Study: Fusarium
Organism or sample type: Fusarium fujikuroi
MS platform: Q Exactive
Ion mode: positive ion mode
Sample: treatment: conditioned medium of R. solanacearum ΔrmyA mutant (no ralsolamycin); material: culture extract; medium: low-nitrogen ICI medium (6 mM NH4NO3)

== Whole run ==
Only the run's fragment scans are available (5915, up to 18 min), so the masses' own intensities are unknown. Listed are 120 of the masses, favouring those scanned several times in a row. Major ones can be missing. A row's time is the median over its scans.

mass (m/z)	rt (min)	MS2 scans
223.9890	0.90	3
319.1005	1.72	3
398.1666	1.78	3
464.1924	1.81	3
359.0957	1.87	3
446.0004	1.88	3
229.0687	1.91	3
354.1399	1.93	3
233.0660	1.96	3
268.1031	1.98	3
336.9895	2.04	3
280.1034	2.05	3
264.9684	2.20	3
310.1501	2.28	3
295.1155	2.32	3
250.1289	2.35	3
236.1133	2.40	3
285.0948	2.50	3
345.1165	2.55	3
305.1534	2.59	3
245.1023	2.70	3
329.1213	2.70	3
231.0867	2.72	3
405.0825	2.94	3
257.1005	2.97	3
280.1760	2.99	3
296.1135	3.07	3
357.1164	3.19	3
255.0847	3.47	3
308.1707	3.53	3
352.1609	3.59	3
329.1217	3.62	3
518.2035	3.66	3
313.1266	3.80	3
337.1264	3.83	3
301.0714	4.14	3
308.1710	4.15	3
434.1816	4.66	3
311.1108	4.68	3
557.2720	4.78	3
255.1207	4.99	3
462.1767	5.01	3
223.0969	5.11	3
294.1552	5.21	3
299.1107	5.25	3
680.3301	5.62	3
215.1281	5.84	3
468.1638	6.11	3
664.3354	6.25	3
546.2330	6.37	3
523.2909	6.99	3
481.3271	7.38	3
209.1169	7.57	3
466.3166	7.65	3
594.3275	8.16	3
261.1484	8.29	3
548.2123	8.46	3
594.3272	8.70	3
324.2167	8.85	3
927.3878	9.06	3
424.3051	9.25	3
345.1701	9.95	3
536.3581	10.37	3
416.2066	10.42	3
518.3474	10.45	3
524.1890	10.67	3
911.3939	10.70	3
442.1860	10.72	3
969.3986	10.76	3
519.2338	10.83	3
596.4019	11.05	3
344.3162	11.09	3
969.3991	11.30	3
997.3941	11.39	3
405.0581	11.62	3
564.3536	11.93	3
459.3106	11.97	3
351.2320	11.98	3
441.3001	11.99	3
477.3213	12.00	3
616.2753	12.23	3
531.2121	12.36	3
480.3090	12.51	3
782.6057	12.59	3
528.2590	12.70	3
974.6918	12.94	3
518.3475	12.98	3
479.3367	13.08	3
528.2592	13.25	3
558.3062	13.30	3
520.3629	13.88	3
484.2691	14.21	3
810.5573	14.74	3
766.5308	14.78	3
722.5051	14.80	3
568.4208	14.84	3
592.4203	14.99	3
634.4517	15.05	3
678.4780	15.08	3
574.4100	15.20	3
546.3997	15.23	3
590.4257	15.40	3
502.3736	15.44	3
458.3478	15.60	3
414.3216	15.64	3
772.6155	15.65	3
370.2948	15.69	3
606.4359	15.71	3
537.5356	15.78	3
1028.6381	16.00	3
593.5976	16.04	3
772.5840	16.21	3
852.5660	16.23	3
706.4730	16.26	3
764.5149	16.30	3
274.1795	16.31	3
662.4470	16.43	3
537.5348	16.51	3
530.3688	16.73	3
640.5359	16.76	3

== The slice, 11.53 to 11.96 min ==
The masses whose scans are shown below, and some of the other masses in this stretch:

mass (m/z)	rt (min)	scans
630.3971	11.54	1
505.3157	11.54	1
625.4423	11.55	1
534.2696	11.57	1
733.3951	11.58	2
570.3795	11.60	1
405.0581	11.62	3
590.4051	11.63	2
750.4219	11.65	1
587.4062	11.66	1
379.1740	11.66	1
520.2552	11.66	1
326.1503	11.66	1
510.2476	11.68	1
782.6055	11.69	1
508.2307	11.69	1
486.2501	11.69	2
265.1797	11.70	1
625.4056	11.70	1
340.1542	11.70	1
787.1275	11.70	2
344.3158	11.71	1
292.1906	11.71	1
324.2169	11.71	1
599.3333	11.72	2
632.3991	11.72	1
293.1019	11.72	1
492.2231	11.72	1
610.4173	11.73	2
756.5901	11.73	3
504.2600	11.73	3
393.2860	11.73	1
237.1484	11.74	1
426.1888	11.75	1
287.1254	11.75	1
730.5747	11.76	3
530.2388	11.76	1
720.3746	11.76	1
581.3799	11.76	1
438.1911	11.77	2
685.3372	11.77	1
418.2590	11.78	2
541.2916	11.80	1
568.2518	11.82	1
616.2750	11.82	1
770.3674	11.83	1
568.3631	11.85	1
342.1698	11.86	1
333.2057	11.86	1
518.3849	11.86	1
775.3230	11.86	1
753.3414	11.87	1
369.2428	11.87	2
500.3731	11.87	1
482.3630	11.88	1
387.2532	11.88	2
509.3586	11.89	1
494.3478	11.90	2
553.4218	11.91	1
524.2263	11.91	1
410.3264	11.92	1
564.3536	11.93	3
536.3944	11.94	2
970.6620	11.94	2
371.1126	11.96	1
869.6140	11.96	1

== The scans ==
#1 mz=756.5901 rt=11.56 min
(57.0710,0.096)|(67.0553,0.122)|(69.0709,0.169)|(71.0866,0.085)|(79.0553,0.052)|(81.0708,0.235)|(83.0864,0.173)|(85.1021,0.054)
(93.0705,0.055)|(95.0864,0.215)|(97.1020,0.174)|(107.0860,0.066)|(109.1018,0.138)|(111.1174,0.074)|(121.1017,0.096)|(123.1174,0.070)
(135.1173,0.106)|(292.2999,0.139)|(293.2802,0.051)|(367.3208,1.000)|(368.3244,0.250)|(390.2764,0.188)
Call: C43H83NO7P+; most likely C43H82NO7P as [M+H]+. No structure assigned. (p = 0.98).
Annotated peaks: m/z 57.0710 C4H9+; m/z 67.0553 C5H7+; m/z 69.0709 C5H9+; m/z 71.0866 C5H11+; m/z 79.0553 C6H7+; m/z 81.0708 C6H9+; m/z 83.0864 C6H11+; m/z 85.1021 C6H13+; m/z 93.0705 C7H9+; m/z 95.0864 C7H11+; m/z 97.1020 C7H13+; m/z 107.0860 C8H11+; m/z 109.1018 C8H13+; m/z 111.1174 C8H15+; m/z 121.1017 C9H13+; m/z 123.1174 C9H15+; m/z 135.1173 C10H15+; m/z 292.2999 C20H38N+; m/z 367.3208 C23H43O3+; m/z 390.2764 C24H38O4+•

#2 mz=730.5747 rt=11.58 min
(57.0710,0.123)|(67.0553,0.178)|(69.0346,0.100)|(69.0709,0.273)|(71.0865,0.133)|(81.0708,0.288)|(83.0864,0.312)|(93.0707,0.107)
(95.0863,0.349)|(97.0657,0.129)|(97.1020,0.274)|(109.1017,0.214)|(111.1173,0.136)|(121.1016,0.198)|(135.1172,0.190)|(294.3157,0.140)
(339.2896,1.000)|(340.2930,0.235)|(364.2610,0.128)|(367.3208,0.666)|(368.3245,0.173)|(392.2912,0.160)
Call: Ion formula C41H81NO7P+; adduct and structure open. (p = 1.00). Class: Glycerophospholipids.
Annotated peaks: m/z 57.0710 C4H9+; m/z 67.0553 C5H7+; m/z 69.0346 C4H5O+; m/z 69.0709 C5H9+; m/z 71.0865 C5H11+; m/z 81.0708 C6H9+; m/z 83.0864 C6H11+; m/z 93.0707 C7H9+; m/z 95.0863 C7H11+; m/z 97.0657 C6H9O+; m/z 97.1020 C7H13+; m/z 109.1017 C8H13+; m/z 111.1173 C8H15+; m/z 121.1016 C9H13+; m/z 135.1172 C10H15+; m/z 294.3157 C20H40N+; m/z 339.2896 C21H39O3+; m/z 364.2610 C18H39NO4P+; m/z 367.3208 C23H43O3+

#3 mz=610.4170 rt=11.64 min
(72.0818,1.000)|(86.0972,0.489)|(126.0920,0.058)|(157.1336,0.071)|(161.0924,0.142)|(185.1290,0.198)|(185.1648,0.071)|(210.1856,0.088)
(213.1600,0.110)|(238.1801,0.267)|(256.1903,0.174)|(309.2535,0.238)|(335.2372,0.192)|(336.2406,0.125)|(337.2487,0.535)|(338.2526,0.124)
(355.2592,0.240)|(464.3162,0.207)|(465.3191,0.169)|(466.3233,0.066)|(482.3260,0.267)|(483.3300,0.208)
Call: C31H56N5O7+; most likely C31H55N5O7 as [M+H]+. No structure assigned. (p = 0.96).
Annotated peaks: m/z 72.0818 C4H10N+; m/z 86.0972 C5H12N+; m/z 126.0920 C7H12NO+; m/z 157.1336 C8H17N2O+; m/z 161.0924 C6H13N2O3+; m/z 185.1290 C9H17N2O2+; m/z 185.1648 C10H21N2O+; m/z 210.1856 C13H24NO+; m/z 213.1600 C11H21N2O2+; m/z 238.1801 C14H24NO2+; m/z 335.2372 C24H31O+; m/z 483.3300 C25H45N3O6+•

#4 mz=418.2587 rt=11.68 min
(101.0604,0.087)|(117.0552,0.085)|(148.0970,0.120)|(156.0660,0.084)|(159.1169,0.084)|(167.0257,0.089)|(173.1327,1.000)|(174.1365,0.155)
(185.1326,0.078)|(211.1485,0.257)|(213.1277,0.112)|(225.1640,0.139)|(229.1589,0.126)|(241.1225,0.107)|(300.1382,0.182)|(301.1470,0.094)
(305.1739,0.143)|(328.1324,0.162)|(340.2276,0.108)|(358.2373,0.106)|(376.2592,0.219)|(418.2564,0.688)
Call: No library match. No formula scored well. Low-mass fragments fit 173.1327 C13H17+, 159.1169 C12H15+, 156.0660 C7H10NO3+, 148.0970 C6H14NO3+, 117.0552 C5H9O3+, 101.0604 C5H9O2+.

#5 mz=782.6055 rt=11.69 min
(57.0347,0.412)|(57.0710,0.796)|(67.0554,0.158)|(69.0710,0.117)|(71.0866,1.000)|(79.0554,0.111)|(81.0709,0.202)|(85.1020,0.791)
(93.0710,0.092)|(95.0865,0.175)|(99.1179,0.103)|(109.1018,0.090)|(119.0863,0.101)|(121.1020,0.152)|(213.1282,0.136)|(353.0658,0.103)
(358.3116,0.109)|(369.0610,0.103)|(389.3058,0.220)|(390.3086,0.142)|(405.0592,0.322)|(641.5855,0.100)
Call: Tentative composition C45H85NO7P+. (p = 0.78).
Annotated peaks: m/z 57.0347 C3H5O+; m/z 57.0710 C4H9+; m/z 67.0554 C5H7+; m/z 69.0710 C5H9+; m/z 71.0866 C5H11+; m/z 79.0554 C6H7+; m/z 81.0709 C6H9+; m/z 85.1020 C6H13+; m/z 93.0710 C7H9+; m/z 95.0865 C7H11+; m/z 99.1179 C7H15+; m/z 109.1018 C8H13+; m/z 119.0863 C9H11+; m/z 121.1020 C9H13+; m/z 213.1282 C15H17O+; m/z 358.3116 C24H40NO+; m/z 389.3058 C25H41O3+

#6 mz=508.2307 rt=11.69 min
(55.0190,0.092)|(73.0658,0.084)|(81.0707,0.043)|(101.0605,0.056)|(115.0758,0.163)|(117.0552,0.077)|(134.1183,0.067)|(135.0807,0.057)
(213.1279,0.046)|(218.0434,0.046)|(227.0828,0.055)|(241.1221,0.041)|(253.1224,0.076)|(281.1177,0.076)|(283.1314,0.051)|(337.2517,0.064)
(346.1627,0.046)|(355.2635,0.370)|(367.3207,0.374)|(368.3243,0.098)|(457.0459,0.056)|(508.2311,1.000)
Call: Tentative composition C27H35NNaO7+. Another ion of the same compound would help confirm this. (p = 0.62).
Annotated peaks: m/z 55.0190 C3H3O+; m/z 73.0658 C4H9O+; m/z 81.0707 C6H9+; m/z 101.0605 C5H9O2+; m/z 115.0758 C6H11O2+; m/z 117.0552 C5H9O3+; m/z 134.1183 C6H16NO2+; m/z 135.0807 C9H11O+; m/z 213.1279 C15H17O+; m/z 218.0434 C9H9NNaO4+; m/z 253.1224 C17H17O2+; m/z 281.1177 C18H17O3+; m/z 283.1314 C16H20NaO3+; m/z 346.1627 C17H25NNaO5+; m/z 355.2635 C24H35O2+; m/z 508.2311 C27H35NNaO7+ precursor

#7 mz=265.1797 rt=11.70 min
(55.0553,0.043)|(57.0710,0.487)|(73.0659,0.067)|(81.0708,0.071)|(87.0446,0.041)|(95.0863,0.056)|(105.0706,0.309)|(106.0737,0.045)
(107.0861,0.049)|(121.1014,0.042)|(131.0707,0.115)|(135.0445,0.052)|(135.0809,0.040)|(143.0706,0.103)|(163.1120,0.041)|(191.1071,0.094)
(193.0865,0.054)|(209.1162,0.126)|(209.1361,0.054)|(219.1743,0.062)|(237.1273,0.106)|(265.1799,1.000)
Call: C16H25O3+; most likely C16H24O3 as [M+H]+. No structure assigned. (p = 0.95).
Annotated peaks: m/z 55.0553 C4H7+; m/z 57.0710 C4H9+; m/z 73.0659 C4H9O+; m/z 81.0708 C6H9+; m/z 87.0446 C4H7O2+; m/z 95.0863 C7H11+; m/z 105.0706 C8H9+; m/z 107.0861 C8H11+; m/z 121.1014 C9H13+; m/z 131.0707 C6H11O3+; m/z 135.0445 C8H7O2+; m/z 135.0809 C9H11O+; m/z 143.0706 C7H11O3+; m/z 163.1120 C11H15O+; m/z 191.1071 C12H15O2+; m/z 193.0865 C11H13O3+; m/z 219.1743 C15H23O+; m/z 265.1799 C16H25O3+ precursor

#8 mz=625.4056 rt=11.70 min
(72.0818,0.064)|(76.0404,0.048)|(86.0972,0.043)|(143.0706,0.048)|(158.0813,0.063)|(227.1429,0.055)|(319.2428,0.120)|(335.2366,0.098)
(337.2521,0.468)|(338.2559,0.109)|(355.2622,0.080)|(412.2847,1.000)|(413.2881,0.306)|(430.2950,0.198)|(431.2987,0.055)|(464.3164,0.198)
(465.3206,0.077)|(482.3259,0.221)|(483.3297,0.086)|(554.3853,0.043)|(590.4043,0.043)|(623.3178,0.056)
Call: C33H57N2O9+; most likely C33H53NO9 as [M+NH4]+. No structure assigned. This scan alone may not settle the call. (p = 0.76).
Annotated peaks: m/z 72.0818 C4H10N+; m/z 76.0404 C2H6NO2+; m/z 86.0972 C5H12N+; m/z 143.0706 C7H11O3+; m/z 158.0813 C7H12NO3+; m/z 227.1429 C16H19O+; m/z 319.2428 C24H31+; m/z 412.2847 C23H40O6+•; m/z 430.2950 C26H40NO4+; m/z 464.3164 C30H42NO3+; m/z 482.3259 C27H46O7+•
Structure candidates for C33H53NO9 [M+NH4]+, most likely first: CC(CCC(=O)NCC(=O)O)C1CCC2C3C(O)CC4CC(OC(=O)CCCCCC(=O)O)CCC4(C)C3CC(O)C12C (in silico), p=0.15; something else, p=0.85

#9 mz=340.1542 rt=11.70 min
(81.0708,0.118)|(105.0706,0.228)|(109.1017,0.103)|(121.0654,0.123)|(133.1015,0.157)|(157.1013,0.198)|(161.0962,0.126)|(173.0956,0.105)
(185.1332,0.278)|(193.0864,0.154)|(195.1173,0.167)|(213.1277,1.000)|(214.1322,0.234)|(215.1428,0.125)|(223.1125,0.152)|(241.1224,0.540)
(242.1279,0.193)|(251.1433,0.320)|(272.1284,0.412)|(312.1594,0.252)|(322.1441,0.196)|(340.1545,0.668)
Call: Ion formula C20H22NO4+; adduct and structure open. (p = 0.91).
Annotated peaks: m/z 81.0708 C6H9+; m/z 105.0706 C8H9+; m/z 109.1017 C8H13+; m/z 121.0654 C8H9O+; m/z 133.1015 C10H13+; m/z 157.1013 C12H13+; m/z 161.0962 C11H13O+; m/z 185.1332 C14H17+; m/z 193.0864 C11H13O3+; m/z 195.1173 C15H15+; m/z 213.1277 C15H17O+; m/z 223.1125 C16H15O+; m/z 241.1224 C16H17O2+; m/z 251.1433 C18H19O+; m/z 272.1284 C16H18NO3+; m/z 312.1594 C19H22NO3+; m/z 322.1441 C20H20NO3+; m/z 340.1545 C20H22NO4+ precursor

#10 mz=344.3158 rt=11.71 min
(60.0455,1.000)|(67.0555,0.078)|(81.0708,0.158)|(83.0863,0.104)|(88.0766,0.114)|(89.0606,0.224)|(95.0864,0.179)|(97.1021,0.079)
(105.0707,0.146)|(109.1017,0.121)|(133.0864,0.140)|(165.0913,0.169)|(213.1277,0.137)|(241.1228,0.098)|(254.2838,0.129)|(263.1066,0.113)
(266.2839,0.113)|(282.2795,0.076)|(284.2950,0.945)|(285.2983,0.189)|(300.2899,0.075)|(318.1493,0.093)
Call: C20H42NO3+; most likely C20H41NO3 as [M+H]+. No structure assigned. (p = 0.77).
Annotated peaks: m/z 60.0455 C2H6NO+; m/z 67.0555 C5H7+; m/z 81.0708 C6H9+; m/z 83.0863 C6H11+; m/z 88.0766 C4H10NO+; m/z 95.0864 C7H11+; m/z 97.1021 C7H13+; m/z 105.0707 C8H9+; m/z 109.1017 C8H13+; m/z 282.2795 C18H36NO+; m/z 284.2950 C18H38NO+; m/z 300.2899 C18H38NO2+

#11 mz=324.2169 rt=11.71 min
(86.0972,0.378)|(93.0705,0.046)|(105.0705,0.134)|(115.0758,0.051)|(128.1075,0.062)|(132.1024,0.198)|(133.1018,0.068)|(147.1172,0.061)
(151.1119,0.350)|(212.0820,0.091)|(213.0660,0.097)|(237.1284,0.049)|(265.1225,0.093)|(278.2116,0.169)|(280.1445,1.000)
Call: Ion formula C18H30NO4+; adduct and structure open. (p = 1.00). Class: Carboxylic acids and derivatives.
Annotated peaks: m/z 86.0972 C5H12N+; m/z 93.0705 C7H9+; m/z 105.0705 C8H9+; m/z 115.0758 C6H11O2+; m/z 128.1075 C7H14NO+; m/z 132.1024 C6H14NO2+; m/z 133.1018 C10H13+; m/z 147.1172 C11H15+; m/z 151.1119 C10H15O+; m/z 278.2116 C17H28NO2+

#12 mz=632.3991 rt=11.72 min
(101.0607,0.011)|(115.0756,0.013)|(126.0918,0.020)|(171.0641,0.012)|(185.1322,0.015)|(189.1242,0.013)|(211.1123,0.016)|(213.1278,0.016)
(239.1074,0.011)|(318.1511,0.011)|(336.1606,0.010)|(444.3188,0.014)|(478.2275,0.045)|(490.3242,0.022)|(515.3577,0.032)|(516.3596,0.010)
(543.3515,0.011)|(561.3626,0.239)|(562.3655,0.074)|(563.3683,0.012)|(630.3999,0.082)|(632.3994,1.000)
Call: Comes out with scan 3, and together they fit one molecule, C31H55N5O7, as [M+H]+ there and [M+Na]+ here. The ion is then C31H55N5NaO7+.
Annotated peaks: m/z 101.0607 C5H9O2+; m/z 115.0756 C6H11O2+; m/z 126.0918 C7H12NO+; m/z 185.1322 C14H17+; m/z 189.1242 C8H17N2O3+; m/z 211.1123 C15H15O+; m/z 213.1278 C15H17O+; m/z 239.1074 C16H15O2+; m/z 318.1511 C21H20NO2+; m/z 336.1606 C21H22NO3+; m/z 478.2275 C20H33N5NaO7+; m/z 515.3577 C27H48N4NaO4+; m/z 543.3515 C28H48N4NaO5+; m/z 561.3626 C28H50N4NaO6+; m/z 632.3994 C31H55N5NaO7+ precursor

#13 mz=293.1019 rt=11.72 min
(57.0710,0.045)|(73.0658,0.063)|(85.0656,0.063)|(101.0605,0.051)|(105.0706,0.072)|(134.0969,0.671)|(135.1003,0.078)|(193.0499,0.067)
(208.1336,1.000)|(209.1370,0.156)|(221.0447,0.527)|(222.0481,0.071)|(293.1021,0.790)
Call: Tentative composition C15H17O6+. Much of the strong signal is not assigned to this ion.

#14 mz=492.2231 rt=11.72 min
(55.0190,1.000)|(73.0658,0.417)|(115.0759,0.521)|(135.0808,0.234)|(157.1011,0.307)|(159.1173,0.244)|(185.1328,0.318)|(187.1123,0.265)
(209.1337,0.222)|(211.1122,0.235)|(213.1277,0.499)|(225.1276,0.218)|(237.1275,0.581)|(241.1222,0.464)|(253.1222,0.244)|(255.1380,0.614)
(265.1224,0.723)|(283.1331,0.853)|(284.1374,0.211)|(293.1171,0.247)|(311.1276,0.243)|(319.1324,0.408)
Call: Tentative composition C25H34NO9+. Another ion of the same compound would help confirm this. (p = 0.89).
Annotated peaks: m/z 55.0190 C3H3O+; m/z 73.0658 C4H9O+; m/z 115.0759 C6H11O2+; m/z 135.0808 C9H11O+; m/z 157.1011 C12H13+; m/z 159.1173 C12H15+; m/z 185.1328 C14H17+; m/z 187.1123 C13H15O+; m/z 209.1337 C16H17+; m/z 211.1122 C15H15O+; m/z 213.1277 C15H17O+; m/z 225.1276 C16H17O+; m/z 237.1275 C17H17O+; m/z 241.1222 C16H17O2+; m/z 253.1222 C17H17O2+; m/z 255.1380 C17H19O2+; m/z 265.1224 C18H17O2+; m/z 283.1331 C18H19O3+; m/z 311.1276 C19H19O4+

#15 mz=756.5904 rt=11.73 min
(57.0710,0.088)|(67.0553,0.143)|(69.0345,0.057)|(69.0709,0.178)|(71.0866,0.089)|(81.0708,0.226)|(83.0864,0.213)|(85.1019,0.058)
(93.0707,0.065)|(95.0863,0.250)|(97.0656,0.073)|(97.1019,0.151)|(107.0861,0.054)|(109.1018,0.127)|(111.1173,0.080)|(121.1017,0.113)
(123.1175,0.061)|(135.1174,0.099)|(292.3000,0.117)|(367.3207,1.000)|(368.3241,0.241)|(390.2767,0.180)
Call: C43H83NO7P+; most likely C43H82NO7P as [M+H]+. No structure assigned. (p = 0.98).
Annotated peaks: m/z 57.0710 C4H9+; m/z 67.0553 C5H7+; m/z 69.0345 C4H5O+; m/z 69.0709 C5H9+; m/z 71.0866 C5H11+; m/z 81.0708 C6H9+; m/z 83.0864 C6H11+; m/z 85.1019 C6H13+; m/z 93.0707 C7H9+; m/z 95.0863 C7H11+; m/z 97.0656 C6H9O+; m/z 97.1019 C7H13+; m/z 107.0861 C8H11+; m/z 109.1018 C8H13+; m/z 111.1173 C8H15+; m/z 121.1017 C9H13+; m/z 123.1175 C9H15+; m/z 135.1174 C10H15+; m/z 292.3000 C20H38N+; m/z 367.3207 C23H43O3+; m/z 390.2767 C20H41NO4P+

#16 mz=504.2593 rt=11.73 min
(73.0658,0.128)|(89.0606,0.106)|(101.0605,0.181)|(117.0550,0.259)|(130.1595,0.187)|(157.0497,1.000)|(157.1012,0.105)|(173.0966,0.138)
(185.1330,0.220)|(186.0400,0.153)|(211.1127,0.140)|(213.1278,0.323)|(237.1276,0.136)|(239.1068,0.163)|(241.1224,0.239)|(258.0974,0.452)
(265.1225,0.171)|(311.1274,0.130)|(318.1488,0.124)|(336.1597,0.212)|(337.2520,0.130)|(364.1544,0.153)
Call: Tentative composition C27H38NO8+. Another ion of the same compound would help confirm this. (p = 0.71).
Annotated peaks: m/z 73.0658 C4H9O+; m/z 101.0605 C5H9O2+; m/z 117.0550 C5H9O3+; m/z 130.1595 C8H20N+; m/z 157.0497 C7H9O4+; m/z 157.1012 C12H13+; m/z 173.0966 C12H13O+; m/z 185.1330 C14H17+; m/z 186.0400 C7H8NO5+; m/z 211.1127 C15H15O+; m/z 213.1278 C15H17O+; m/z 237.1276 C17H17O+; m/z 239.1068 C16H15O2+; m/z 241.1224 C16H17O2+; m/z 258.0974 C11H16NO6+; m/z 265.1225 C18H17O2+; m/z 364.1544 C19H24O7+•

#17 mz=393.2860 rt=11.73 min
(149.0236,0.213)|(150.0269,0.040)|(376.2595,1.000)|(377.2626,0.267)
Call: Tentative composition C21H37N4O3+. (p = 0.64).
Annotated peaks: m/z 149.0236 C8H5O3+; m/z 376.2595 C21H34N3O3+
Structure candidates for C21H33N3O3 [M+NH4]+, most likely first: CC(C)(C)C(=O)Nc1cc(NC(=O)C(C)(C)C)cc(NC(=O)C(C)(C)C)c1, p=0.25; something else, p=0.75

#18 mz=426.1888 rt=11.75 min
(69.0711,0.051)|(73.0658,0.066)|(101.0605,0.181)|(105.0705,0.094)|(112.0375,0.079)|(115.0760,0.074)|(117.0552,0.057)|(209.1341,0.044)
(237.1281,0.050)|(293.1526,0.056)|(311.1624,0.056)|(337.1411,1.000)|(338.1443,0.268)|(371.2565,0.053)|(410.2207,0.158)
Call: C22H29NNaO6+; most likely C22H29NO6 as [M+Na]+. No structure assigned. (p = 0.93).
Annotated peaks: m/z 69.0711 C5H9+; m/z 73.0658 C4H9O+; m/z 101.0605 C5H9O2+; m/z 105.0705 C8H9+; m/z 112.0375 C3H7NNaO2+; m/z 115.0760 C6H11O2+; m/z 117.0552 C5H9O3+; m/z 209.1341 C16H17+; m/z 237.1281 C17H17O+; m/z 293.1526 C18H22NaO2+; m/z 311.1624 C18H24NaO3+; m/z 337.1411 C19H22NaO4+

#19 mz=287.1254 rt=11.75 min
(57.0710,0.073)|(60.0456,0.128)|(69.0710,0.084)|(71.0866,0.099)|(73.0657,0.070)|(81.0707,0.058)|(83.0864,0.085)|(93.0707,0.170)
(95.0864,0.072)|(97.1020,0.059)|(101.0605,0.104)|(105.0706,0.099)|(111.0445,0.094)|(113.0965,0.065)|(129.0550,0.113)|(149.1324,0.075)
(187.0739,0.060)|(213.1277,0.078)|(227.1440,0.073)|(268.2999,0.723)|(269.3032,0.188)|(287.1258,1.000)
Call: Tentative composition C15H20NaO4+.

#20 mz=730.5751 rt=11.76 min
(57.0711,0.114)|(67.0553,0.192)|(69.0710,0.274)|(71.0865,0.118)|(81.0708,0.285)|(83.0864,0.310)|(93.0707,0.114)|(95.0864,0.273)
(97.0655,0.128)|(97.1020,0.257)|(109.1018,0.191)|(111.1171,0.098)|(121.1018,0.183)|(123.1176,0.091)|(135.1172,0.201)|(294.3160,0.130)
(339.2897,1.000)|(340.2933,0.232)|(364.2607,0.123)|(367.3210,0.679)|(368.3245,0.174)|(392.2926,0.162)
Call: Ion formula C41H81NO7P+; adduct and structure open. (p = 1.00). Class: Glycerophospholipids.
Annotated peaks: m/z 67.0553 C5H7+; m/z 69.0710 C5H9+; m/z 71.0865 C5H11+; m/z 81.0708 C6H9+; m/z 83.0864 C6H11+; m/z 93.0707 C7H9+; m/z 95.0864 C7H11+; m/z 97.0655 C6H9O+; m/z 97.1020 C7H13+; m/z 109.1018 C8H13+; m/z 111.1171 C8H15+; m/z 121.1018 C9H13+; m/z 123.1176 C9H15+; m/z 135.1172 C10H15+; m/z 294.3160 C20H40N+; m/z 339.2897 C21H39O3+; m/z 364.2607 C22H36O4+•; m/z 367.3210 C23H43O3+; m/z 392.2926 C20H43NO4P+

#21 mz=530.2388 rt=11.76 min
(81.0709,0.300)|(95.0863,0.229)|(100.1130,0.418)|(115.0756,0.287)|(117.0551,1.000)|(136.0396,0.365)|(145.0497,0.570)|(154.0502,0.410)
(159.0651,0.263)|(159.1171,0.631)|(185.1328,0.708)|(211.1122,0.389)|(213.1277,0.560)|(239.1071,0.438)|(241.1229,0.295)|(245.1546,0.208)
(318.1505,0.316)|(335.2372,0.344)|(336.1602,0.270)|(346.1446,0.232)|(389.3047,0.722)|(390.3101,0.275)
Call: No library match. No formula scored well. Low-mass fragments fit 159.1171 C12H15+, 154.0502 C7H8NO3+, 117.0551 C5H9O3+, 115.0756 C6H11O2+, 100.1130 C6H14N+, 95.0863 C7H11+, 81.0709 C6H9+.

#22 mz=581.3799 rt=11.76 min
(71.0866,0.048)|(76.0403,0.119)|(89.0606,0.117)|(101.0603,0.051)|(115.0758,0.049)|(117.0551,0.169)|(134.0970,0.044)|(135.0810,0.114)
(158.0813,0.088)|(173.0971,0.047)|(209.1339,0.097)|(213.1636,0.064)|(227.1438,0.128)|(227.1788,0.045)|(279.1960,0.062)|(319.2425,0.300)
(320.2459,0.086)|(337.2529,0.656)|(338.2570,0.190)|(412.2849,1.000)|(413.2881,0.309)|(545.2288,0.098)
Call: Tentative composition C31H53N2O8+. Another ion of the same compound would help confirm this. (p = 0.83).
Annotated peaks: m/z 71.0866 C5H11+; m/z 76.0403 C2H6NO2+; m/z 101.0603 C5H9O2+; m/z 115.0758 C6H11O2+; m/z 117.0551 C5H9O3+; m/z 134.0970 C9H12N+; m/z 135.0810 C9H11O+; m/z 158.0813 C7H12NO3+; m/z 173.0971 C12H13O+; m/z 209.1339 C16H17+; m/z 213.1636 C16H21+; m/z 227.1438 C16H19O+; m/z 279.1960 C17H27O3+; m/z 319.2425 C24H31+; m/z 412.2849 C23H40O6+•

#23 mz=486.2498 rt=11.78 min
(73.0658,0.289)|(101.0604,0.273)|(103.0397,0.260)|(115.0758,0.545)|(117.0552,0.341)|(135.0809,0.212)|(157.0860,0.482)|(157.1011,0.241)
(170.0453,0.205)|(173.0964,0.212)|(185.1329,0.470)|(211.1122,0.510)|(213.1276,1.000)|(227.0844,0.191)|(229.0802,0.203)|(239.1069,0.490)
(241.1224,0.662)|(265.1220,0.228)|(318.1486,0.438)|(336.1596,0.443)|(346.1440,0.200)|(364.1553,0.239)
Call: C27H36NO7+; most likely C27H35NO7 as [M+H]+. No structure assigned. This scan alone may not settle the call. (p = 0.75).
Annotated peaks: m/z 73.0658 C4H9O+; m/z 101.0604 C5H9O2+; m/z 103.0397 C4H7O3+; m/z 115.0758 C6H11O2+; m/z 117.0552 C5H9O3+; m/z 135.0809 C9H11O+; m/z 157.0860 C8H13O3+; m/z 157.1011 C12H13+; m/z 170.0453 C7H8NO4+; m/z 173.0964 C12H13O+; m/z 185.1329 C14H17+; m/z 211.1122 C15H15O+; m/z 213.1276 C15H17O+; m/z 239.1069 C16H15O2+; m/z 241.1224 C16H17O2+; m/z 318.1486 C18H22O5+•; m/z 336.1596 C21H22NO3+

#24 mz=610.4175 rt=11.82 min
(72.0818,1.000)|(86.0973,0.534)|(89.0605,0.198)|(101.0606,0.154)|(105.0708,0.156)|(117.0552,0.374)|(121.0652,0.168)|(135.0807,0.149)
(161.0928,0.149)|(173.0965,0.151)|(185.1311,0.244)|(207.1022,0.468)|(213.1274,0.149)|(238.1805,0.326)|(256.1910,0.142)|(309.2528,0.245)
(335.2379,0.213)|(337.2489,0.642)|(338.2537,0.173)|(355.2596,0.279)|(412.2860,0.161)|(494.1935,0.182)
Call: C31H56N5O7+; most likely C31H55N5O7 as [M+H]+. No structure assigned. (p = 0.93).
Annotated peaks: m/z 72.0818 C4H10N+; m/z 86.0973 C5H12N+; m/z 101.0606 C5H9O2+; m/z 105.0708 C8H9+; m/z 117.0552 C5H9O3+; m/z 121.0652 C8H9O+; m/z 135.0807 C9H11O+; m/z 161.0928 C6H13N2O3+; m/z 173.0965 C12H13O+; m/z 207.1022 C12H15O3+; m/z 213.1274 C15H17O+; m/z 238.1805 C14H24NO2+; m/z 256.1910 C14H26NO3+; m/z 309.2528 C16H31N5O+•; m/z 335.2379 C24H31O+; m/z 337.2489 C19H33N2O3+; m/z 355.2596 C19H35N2O4+

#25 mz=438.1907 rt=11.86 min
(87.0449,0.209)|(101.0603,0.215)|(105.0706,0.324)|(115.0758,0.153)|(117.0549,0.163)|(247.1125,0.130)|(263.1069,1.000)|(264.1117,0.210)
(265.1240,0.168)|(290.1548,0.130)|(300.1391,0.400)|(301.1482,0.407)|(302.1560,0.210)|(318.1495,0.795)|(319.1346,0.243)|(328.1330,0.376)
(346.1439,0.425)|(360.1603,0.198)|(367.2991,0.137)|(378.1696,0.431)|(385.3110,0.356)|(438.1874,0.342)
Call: C25H28NO6+; most likely C25H27NO6 as [M+H]+. No structure assigned. (p = 0.75).
Annotated peaks: m/z 87.0449 C4H7O2+; m/z 101.0603 C5H9O2+; m/z 105.0706 C8H9+; m/z 115.0758 C6H11O2+; m/z 117.0549 C5H9O3+; m/z 247.1125 C18H15O+; m/z 263.1069 C18H15O2+; m/z 265.1240 C18H17O2+; m/z 290.1548 C20H20NO+; m/z 300.1391 C21H18NO+; m/z 301.1482 C21H19NO+•; m/z 302.1560 C21H20NO+; m/z 318.1495 C21H20NO2+; m/z 319.1346 C21H19O3+; m/z 328.1330 C22H18NO2+; m/z 346.1439 C22H20NO3+; m/z 360.1603 C23H22NO3+

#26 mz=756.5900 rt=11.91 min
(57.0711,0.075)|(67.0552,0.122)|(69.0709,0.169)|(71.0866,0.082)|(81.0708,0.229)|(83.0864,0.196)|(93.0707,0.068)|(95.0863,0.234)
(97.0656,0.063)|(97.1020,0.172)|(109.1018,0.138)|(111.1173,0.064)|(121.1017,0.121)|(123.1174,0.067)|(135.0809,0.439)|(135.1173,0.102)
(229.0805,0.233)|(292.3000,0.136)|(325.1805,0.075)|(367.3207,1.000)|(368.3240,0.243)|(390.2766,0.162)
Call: [M+H]+ of PE O-38:3, C43H82NO7P. (p = 0.91).
Annotated peaks: m/z 57.0711 C4H9+; m/z 67.0552 C5H7+; m/z 69.0709 C5H9+; m/z 71.0866 C5H11+; m/z 81.0708 C6H9+; m/z 83.0864 C6H11+; m/z 93.0707 C7H9+; m/z 95.0863 C7H11+; m/z 97.0656 C6H9O+; m/z 97.1020 C7H13+; m/z 109.1018 C8H13+; m/z 111.1173 C8H15+; m/z 121.1017 C9H13+; m/z 123.1174 C9H15+; m/z 135.0809 C9H11O+; m/z 135.1173 C10H15+; m/z 292.3000 C20H38N+; m/z 325.1805 C21H25O3+; m/z 367.3207 C23H43O3+; m/z 390.2766 C20H41NO4P+

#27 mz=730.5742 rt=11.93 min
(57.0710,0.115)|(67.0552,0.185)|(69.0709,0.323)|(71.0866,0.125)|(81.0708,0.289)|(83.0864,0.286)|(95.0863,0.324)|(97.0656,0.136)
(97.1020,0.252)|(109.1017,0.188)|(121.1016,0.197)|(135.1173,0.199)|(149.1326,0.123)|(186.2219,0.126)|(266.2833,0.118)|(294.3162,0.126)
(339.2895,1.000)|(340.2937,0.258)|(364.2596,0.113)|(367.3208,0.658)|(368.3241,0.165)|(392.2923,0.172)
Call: Ion formula C41H81NO7P+; adduct and structure open. (p = 1.00). Class: Glycerophospholipids.
Annotated peaks: m/z 57.0710 C4H9+; m/z 67.0552 C5H7+; m/z 69.0709 C5H9+; m/z 71.0866 C5H11+; m/z 81.0708 C6H9+; m/z 83.0864 C6H11+; m/z 95.0863 C7H11+; m/z 97.0656 C6H9O+; m/z 97.1020 C7H13+; m/z 109.1017 C8H13+; m/z 121.1016 C9H13+; m/z 135.1173 C10H15+; m/z 149.1326 C11H17+; m/z 186.2219 C12H28N+; m/z 294.3162 C20H40N+; m/z 339.2895 C21H39O3+; m/z 367.3208 C23H43O3+; m/z 392.2923 C20H43NO4P+

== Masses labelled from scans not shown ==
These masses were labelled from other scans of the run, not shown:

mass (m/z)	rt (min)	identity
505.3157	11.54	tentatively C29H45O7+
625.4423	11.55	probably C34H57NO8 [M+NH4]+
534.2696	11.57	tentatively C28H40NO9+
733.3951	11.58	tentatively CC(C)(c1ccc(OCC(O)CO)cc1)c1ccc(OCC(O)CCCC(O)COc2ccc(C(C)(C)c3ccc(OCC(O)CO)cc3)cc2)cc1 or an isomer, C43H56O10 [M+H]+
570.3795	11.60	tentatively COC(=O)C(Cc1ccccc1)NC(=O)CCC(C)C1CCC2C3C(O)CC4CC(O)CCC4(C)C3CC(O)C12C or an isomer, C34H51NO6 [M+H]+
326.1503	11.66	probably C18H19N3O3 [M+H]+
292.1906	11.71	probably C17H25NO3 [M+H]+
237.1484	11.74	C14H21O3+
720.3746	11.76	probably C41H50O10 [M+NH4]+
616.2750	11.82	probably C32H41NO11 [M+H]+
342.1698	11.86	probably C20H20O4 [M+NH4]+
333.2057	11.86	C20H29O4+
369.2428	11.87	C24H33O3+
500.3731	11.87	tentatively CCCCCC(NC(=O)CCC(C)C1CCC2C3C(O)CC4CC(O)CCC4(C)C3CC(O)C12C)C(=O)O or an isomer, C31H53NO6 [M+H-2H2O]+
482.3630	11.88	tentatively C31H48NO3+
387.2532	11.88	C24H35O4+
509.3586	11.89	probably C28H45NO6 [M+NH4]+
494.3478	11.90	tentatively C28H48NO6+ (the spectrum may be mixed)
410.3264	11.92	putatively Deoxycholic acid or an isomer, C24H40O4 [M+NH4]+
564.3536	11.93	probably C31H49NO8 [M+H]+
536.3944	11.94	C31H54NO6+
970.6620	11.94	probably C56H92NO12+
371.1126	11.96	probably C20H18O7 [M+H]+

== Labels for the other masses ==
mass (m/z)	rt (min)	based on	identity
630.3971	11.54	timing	probably [M+Na]+ of the molecule that gives 625.4423 (C34H57NO8)
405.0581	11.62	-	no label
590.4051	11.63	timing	probably [M+H-H2O]+ of the molecule that gives 625.4423 (C34H57NO8)
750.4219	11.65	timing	probably [M+NH4]+ of the molecule that gives 733.3951 (C43H56O10)
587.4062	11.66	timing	probably [M+NH4]+ of the molecule that gives 570.3795 (C34H51NO6)
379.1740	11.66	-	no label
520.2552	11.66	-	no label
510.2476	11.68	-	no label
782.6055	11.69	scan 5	tentatively C45H85NO7P+
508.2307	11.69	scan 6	tentatively C27H35NNaO7+
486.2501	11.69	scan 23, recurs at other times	probably C27H35NO7 [M+H]+ (perhaps background, or a peak's tail)
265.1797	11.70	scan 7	probably C16H24O3 [M+H]+
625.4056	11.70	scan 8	probably C33H53NO9 [M+NH4]+
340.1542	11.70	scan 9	C20H22NO4+
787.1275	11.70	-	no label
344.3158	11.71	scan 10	probably C20H41NO3 [M+H]+
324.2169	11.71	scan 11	C18H30NO4+
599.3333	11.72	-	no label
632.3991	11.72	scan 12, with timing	probably [M+Na]+ of the molecule that gives 610.4173 (C31H55N5O7)
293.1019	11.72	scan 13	tentatively C15H17O6+ (the spectrum may be mixed)
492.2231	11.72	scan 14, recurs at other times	tentatively C25H34NO9+ (perhaps background, or a peak's tail)
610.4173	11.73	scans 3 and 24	probably C31H55N5O7 [M+H]+
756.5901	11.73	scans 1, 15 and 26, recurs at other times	PE O-38:3, C43H82NO7P [M+H]+ (perhaps background, or a peak's tail)
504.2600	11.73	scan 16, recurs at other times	tentatively C27H38NO8+ (perhaps background, or a peak's tail)
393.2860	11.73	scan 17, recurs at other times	tentatively C21H37N4O3+ (perhaps background, or a peak's tail)
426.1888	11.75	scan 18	probably C22H29NO6 [M+Na]+
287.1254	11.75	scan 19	tentatively C15H20NaO4+
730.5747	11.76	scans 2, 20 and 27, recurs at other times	C41H81NO7P+ (perhaps background, or a peak's tail)
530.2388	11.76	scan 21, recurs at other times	no label (perhaps background, or a peak's tail)
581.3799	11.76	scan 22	tentatively C31H53N2O8+
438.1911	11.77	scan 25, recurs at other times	probably C25H27NO6 [M+H]+ (perhaps background, or a peak's tail)
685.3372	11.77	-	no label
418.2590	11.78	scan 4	no label
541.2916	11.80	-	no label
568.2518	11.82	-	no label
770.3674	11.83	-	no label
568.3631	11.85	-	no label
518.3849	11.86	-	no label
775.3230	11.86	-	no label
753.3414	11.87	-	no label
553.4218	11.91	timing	probably [M+NH4]+ of the molecule that gives 500.3731 (C31H53NO6)
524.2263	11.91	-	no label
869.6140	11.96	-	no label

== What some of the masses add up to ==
- At 11.55 min, 3 masses probably come from one molecule, C34H57NO8: 625.4423 [M+NH4]+, 630.3971 [M+Na]+ and 590.4051 [M+H-H2O]+.
- At 11.58 min, 2 masses probably come from one molecule, tentatively CC(C)(c1ccc(OCC(O)CO)cc1)c1ccc(OCC(O)CCCC(O)COc2ccc(C(C)(C)c3ccc(OCC(O)CO)cc3)cc2)cc1 or an isomer (C43H56O10): 733.3951 [M+H]+ and 750.4219 [M+NH4]+.
- At 11.60 min, 2 masses probably come from one molecule, tentatively COC(=O)C(Cc1ccccc1)NC(=O)CCC(C)C1CCC2C3C(O)CC4CC(O)CCC4(C)C3CC(O)C12C or an isomer (C34H51NO6): 570.3795 [M+H]+ and 587.4062 [M+NH4]+.
- At 11.73 min, 2 masses probably come from one molecule, C31H55N5O7: 610.4173 [M+H]+ and 632.3991 [M+Na]+.
- At 11.87 min, 2 masses probably come from one molecule, tentatively CCCCCC(NC(=O)CCC(C)C1CCC2C3C(O)CC4CC(O)CCC4(C)C3CC(O)C12C)C(=O)O or an isomer (C31H53NO6): 500.3731 [M+H-2H2O]+ and 553.4218 [M+NH4]+.